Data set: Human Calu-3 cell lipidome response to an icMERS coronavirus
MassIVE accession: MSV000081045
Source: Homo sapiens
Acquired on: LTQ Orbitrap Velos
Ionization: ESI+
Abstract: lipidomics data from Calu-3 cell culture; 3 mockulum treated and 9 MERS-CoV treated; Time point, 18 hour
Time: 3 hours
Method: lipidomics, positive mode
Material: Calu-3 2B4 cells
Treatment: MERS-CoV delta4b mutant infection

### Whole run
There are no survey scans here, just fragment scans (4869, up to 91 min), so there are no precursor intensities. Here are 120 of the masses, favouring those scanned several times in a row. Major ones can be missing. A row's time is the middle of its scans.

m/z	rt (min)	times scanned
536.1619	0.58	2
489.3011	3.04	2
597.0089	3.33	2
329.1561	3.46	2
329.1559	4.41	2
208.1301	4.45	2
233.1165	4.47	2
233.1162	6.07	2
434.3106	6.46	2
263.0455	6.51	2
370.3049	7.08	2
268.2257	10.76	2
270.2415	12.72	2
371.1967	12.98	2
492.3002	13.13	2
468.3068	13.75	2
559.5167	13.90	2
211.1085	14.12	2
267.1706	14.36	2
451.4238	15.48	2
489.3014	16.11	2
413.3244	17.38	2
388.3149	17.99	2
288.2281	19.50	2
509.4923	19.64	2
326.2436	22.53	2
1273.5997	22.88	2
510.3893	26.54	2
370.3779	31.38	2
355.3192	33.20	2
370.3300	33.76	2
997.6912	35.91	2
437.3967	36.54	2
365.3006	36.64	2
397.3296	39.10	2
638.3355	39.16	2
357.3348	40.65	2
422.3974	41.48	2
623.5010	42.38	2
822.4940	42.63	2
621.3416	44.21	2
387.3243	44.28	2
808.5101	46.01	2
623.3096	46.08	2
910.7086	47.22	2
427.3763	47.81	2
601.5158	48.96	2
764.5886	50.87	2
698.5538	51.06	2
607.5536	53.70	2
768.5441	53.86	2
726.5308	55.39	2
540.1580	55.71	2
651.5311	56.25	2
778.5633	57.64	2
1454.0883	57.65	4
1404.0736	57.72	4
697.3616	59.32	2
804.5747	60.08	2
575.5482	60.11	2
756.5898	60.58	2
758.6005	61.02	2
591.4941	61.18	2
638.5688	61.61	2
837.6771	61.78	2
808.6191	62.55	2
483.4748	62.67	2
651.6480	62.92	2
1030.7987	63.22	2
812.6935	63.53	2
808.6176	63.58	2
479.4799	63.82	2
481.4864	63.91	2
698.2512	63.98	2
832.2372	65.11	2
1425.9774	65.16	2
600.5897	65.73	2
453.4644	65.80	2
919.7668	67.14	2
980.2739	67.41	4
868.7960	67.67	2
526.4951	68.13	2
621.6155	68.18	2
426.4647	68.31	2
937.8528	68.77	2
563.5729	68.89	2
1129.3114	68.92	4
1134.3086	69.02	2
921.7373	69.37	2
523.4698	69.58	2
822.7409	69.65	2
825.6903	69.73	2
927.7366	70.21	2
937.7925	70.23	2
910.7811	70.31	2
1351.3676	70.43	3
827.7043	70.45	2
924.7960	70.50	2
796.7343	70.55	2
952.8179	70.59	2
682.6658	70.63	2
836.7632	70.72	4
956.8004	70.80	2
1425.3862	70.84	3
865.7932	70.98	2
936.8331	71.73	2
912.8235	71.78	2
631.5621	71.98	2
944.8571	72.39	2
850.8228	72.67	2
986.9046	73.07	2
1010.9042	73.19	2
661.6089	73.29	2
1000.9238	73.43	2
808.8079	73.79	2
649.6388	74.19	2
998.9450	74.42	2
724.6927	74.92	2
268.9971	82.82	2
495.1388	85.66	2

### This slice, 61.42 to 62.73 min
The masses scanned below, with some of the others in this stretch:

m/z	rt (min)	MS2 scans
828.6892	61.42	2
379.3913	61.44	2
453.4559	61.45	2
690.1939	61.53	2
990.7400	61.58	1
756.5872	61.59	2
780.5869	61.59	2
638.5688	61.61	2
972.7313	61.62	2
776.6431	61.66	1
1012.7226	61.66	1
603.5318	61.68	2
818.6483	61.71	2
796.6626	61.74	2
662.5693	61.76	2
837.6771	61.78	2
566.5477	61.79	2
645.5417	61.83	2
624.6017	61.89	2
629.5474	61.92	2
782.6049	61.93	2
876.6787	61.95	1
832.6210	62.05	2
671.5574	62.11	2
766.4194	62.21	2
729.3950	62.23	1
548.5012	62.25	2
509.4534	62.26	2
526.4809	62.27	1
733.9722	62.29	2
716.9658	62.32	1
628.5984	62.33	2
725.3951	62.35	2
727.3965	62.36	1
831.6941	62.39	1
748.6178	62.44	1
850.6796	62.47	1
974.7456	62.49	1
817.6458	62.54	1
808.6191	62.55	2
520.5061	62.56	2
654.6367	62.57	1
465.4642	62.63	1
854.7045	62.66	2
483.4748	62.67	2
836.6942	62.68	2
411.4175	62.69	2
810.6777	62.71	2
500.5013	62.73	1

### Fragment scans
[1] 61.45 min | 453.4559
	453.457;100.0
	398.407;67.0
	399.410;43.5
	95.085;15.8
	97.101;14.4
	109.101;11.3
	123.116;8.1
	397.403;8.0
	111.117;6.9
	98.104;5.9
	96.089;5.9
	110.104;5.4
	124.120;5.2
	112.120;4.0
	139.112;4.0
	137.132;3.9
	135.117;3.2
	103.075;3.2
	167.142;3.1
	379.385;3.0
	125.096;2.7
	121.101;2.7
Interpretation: Fragments with one fitting formula: 139.112 C9H15O+, 137.132 C10H17+, 123.116 C9H15+, 111.117 C8H15+, 109.101 C8H13+, 97.101 C7H13+, 95.085 C7H11+.

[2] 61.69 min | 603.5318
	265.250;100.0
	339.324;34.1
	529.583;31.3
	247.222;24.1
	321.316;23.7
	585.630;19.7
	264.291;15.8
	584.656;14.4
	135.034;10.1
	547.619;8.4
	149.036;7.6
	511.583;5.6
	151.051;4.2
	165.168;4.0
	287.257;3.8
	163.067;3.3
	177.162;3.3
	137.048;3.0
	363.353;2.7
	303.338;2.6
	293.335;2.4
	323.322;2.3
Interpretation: Best ion formula, uncertain: C39H71O4+.

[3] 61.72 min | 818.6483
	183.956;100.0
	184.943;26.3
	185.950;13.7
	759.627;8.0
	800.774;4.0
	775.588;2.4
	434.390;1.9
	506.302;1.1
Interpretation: Composition C47H89NNaO8+; not identified further. Another ion of the same compound would help confirm this. Some main peaks are unassigned, so the spectrum may be mixed.

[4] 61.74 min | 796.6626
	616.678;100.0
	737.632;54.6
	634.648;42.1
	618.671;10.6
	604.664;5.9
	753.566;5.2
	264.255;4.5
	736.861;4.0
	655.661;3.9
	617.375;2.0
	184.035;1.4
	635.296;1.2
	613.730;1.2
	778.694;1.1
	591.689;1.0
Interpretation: C47H90NO8+; most likely C47H89NO8 as [M+H]+. No structure assigned. A better scan would help confirm this.
Annotated peaks:
m/z 616.678 C43H86N+
m/z 634.648 C42H84NO2+

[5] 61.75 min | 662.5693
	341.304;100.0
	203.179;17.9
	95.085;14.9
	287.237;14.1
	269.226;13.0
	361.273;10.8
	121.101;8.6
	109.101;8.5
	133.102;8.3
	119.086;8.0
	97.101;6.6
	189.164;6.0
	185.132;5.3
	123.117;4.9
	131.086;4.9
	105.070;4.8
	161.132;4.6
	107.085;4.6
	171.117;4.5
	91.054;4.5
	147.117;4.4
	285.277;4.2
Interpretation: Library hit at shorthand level: DG 18:0_20:4 | C41H72O5 | [M+NH4]+.
Annotated peaks:
m/z 91.054 C7H7+
m/z 95.085 C7H11+
m/z 97.101 C7H13+
m/z 105.070 C8H9+
m/z 107.085 C8H11+
m/z 109.101 C8H13+
m/z 119.086 C9H11+
m/z 121.101 C9H13+
m/z 123.117 C9H15+
m/z 131.086 C10H11+
m/z 133.102 C10H13+
m/z 147.117 C11H15+
m/z 161.132 C12H17+
m/z 171.117 C13H15+
m/z 185.132 C14H17+
m/z 189.164 C14H21+
m/z 203.179 C15H23+
m/z 269.226 C20H29+
m/z 285.277 C18H37O2+
m/z 287.237 C20H31O+
m/z 341.304 C21H41O3+
m/z 361.273 C23H37O3+

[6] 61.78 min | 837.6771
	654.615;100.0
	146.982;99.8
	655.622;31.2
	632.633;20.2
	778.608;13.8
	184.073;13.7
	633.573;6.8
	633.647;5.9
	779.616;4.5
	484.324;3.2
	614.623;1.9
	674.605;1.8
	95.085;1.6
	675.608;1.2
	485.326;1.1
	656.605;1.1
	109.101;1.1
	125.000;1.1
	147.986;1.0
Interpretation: Composition C47H95N2NaO6P+; not identified further.
Annotated peaks:
m/z 146.982 C2H5NaO4P+
m/z 778.608 C44H86NNaO6P+ loss of C3H9N

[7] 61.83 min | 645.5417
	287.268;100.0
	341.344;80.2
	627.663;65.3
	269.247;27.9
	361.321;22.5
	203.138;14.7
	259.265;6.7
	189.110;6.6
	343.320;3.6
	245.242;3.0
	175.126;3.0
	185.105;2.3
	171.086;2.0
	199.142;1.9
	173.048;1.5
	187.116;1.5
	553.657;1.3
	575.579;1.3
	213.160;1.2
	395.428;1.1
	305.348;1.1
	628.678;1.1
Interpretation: Appears at about the same time as scan 5, and together they fit one molecule, C41H72O5, as [M+NH4]+ there and [M+H]+ here. The ion is then C41H73O5+.

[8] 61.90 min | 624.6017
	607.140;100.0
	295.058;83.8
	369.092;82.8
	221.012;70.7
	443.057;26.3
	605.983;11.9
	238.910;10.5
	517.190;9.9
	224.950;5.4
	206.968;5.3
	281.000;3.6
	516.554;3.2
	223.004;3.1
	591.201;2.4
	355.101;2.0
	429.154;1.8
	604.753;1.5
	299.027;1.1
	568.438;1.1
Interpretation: Likely siloxane background ion. A better scan would help confirm this.

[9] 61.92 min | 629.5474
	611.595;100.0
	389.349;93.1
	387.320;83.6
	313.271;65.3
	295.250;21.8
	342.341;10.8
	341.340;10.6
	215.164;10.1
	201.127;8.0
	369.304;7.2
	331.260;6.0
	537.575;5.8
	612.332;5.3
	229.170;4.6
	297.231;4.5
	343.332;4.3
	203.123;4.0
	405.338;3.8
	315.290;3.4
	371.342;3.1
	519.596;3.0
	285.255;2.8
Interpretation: Composition C41H73O4+; not identified further. A better scan would help confirm this. Some main peaks are unassigned, so the spectrum may be mixed.

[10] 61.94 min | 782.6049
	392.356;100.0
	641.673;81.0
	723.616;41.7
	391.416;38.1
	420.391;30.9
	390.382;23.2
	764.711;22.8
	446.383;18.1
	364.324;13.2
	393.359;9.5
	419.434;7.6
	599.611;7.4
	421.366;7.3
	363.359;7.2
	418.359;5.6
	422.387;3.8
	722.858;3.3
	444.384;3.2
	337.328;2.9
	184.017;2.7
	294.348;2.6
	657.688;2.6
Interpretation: Best ion formula, uncertain: C45H85NO7P+. A better scan would help confirm this.

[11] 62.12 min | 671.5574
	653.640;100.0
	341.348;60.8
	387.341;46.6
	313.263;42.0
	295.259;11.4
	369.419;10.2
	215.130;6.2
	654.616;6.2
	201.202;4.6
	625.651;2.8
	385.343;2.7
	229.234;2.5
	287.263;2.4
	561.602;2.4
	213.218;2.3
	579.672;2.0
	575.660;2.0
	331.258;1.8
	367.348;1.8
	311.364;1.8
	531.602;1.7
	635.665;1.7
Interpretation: Best ion formula, uncertain: C43H75O5+. A better scan would help confirm this. Some main peaks are unassigned, so the spectrum may be mixed.

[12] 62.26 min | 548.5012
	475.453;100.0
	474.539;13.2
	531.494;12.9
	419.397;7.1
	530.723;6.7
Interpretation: Composition C35H66NO3+; not identified further. A better scan would help confirm this.

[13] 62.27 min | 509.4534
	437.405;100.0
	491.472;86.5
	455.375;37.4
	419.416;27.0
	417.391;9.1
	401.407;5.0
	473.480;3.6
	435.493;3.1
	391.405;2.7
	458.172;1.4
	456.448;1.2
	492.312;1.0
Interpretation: Best ion formula, uncertain: C32H61O4+. A better scan would help confirm this. Some main peaks are unassigned, so the spectrum may be mixed.

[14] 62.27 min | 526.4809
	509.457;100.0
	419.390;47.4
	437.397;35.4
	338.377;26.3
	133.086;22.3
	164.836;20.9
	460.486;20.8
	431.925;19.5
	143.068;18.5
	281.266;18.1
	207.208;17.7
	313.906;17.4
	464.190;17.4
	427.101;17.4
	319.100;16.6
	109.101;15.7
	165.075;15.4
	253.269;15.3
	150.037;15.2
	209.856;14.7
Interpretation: Composition C32H64NO4+; not identified further.

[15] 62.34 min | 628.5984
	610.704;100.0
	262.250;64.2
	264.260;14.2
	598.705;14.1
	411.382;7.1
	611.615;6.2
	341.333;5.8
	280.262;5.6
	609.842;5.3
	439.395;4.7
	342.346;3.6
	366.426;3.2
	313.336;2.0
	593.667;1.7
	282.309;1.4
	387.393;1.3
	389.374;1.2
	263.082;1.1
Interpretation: Composition C42H78NO2+; not identified further. A better scan would help confirm this. Some main peaks are unassigned, so the spectrum may be mixed.

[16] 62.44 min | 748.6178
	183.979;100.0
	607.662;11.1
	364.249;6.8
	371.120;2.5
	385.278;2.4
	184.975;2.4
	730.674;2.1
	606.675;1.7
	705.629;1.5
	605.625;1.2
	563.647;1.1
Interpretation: Tentative formulas, best first: C42H87NO7P+ 0.77. If right, neutral C42H86NO7P, [M+H]+.

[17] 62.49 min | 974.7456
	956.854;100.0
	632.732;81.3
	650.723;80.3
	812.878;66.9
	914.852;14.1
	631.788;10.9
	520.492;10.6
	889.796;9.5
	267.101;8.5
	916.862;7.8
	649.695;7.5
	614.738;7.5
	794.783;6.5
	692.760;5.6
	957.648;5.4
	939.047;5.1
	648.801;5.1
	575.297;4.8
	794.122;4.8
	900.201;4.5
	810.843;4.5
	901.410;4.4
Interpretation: Best ion formula, uncertain: C54H104NO13+. A better scan would help confirm this.

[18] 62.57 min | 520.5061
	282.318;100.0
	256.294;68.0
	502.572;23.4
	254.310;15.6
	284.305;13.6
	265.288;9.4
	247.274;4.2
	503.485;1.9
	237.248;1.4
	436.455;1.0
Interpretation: Composition C34H66NO2+; not identified further. A better scan would help confirm this.

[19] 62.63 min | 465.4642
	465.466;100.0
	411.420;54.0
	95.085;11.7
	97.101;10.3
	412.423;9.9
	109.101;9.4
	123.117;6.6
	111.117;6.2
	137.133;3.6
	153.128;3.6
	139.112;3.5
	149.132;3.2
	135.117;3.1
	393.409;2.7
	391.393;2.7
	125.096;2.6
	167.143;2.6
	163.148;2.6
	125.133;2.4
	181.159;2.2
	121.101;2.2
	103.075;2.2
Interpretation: Tentative formulas, best first: C31H61O2+ 0.87. If C31H61O2+: assigned ions: 411.420 C27H55O2+, 393.409 C27H53O+, 391.393 C27H51O+, 181.159 C12H21O+, 167.143 C11H19O+, 163.148 C12H19+, 153.128 C10H17O+, 149.132 C11H17+, 139.112 C9H15O+, 137.133 C10H17+, 135.117 C10H15+, 125.133 C9H17+, 125.096 C8H13O+, 123.117 C9H15+, 121.101 C9H13+, 111.117 C8H15+, 109.101 C8H13+, 103.075 C5H11O2+, 97.101 C7H13+, 95.085 C7H11+.

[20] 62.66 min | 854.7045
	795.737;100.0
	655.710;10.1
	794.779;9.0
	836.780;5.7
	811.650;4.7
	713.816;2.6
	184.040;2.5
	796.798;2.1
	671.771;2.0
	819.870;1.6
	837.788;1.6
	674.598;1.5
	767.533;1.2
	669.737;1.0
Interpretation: Best ion formula, uncertain: C50H96NO9+. Another ion of the same compound would help confirm this. Some main peaks are unassigned, so the spectrum may be mixed.

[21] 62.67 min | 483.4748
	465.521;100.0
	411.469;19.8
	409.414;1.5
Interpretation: Best ion formula, uncertain: C31H63O3+. A better scan would help confirm this. Some main peaks are unassigned, so the spectrum may be mixed.

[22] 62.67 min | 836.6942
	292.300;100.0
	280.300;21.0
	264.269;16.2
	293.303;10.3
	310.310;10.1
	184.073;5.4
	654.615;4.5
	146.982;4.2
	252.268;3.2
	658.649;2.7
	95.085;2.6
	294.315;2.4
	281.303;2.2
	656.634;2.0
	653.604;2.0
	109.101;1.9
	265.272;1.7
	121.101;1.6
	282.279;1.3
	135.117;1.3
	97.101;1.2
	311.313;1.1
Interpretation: A weak lead: HexCer 44:3;O2, C50H93NO8, [M+H]+.
Annotated peaks:
m/z 264.269 C18H34N+
m/z 280.300 C19H38N+
m/z 292.300 C20H38N+
m/z 310.310 C20H40NO+

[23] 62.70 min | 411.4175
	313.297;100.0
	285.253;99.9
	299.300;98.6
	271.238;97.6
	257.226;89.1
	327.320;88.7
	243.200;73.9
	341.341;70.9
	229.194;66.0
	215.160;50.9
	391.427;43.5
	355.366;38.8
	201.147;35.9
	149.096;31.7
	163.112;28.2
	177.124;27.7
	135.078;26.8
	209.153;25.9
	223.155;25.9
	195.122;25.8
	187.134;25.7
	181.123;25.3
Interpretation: Best ion formula, uncertain: C27H55O2+. A better scan would help confirm this. Some main peaks are unassigned, so the spectrum may be mixed.

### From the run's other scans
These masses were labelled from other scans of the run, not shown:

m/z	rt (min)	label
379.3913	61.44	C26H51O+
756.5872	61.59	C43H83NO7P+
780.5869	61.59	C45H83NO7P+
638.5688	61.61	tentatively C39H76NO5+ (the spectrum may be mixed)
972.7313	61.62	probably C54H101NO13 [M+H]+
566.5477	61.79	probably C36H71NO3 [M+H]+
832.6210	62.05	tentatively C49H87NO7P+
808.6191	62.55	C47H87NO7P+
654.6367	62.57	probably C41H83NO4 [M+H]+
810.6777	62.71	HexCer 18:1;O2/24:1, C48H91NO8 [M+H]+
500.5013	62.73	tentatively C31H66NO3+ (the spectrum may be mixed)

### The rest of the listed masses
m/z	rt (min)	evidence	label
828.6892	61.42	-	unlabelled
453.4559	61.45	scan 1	unlabelled
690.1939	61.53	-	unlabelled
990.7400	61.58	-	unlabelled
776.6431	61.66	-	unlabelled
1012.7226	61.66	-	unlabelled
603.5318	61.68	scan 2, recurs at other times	tentatively C39H71O4+ (perhaps background, or a peak's tail)
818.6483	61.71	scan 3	probably C47H89NNaO8+ (the spectrum may be mixed)
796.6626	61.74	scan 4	probably C47H89NO8 [M+H]+
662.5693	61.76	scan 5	putatively DG 18:0_20:4, C41H72O5 [M+NH4]+
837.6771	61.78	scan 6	C47H95N2NaO6P+
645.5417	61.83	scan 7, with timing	probably [M+H]+ of the molecule that gives 662.5693 (putatively DG 18:0_20:4)
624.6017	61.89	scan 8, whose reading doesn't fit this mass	unlabelled
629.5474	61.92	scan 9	probably C41H73O4+ (the spectrum may be mixed)
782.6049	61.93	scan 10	tentatively C45H85NO7P+
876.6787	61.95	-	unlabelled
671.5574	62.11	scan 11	tentatively C43H75O5+ (the spectrum may be mixed)
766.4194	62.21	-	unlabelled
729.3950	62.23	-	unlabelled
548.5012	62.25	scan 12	probably C35H66NO3+
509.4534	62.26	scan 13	tentatively C32H61O4+ (the spectrum may be mixed)
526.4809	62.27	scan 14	probably C32H64NO4+
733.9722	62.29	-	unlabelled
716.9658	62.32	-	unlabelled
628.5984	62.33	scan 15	probably C42H78NO2+ (the spectrum may be mixed)
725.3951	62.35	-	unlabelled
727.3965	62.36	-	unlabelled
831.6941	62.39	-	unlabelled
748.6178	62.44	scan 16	unlabelled
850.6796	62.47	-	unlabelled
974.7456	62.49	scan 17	tentatively C54H104NO13+
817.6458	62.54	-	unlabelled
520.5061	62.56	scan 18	probably C34H66NO2+
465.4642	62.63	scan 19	unlabelled
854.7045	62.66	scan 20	tentatively C50H96NO9+ (the spectrum may be mixed)
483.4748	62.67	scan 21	tentatively C31H63O3+ (the spectrum may be mixed)
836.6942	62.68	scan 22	tentatively HexCer 44:3;O2, C50H93NO8 [M+H]+
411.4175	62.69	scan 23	tentatively C27H55O2+ (the spectrum may be mixed)

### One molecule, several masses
- At 61.76 min, 2 masses probably come from one molecule, putatively DG 18:0_20:4 (C41H72O5): 662.5693 [M+NH4]+ and 645.5417 [M+H]+.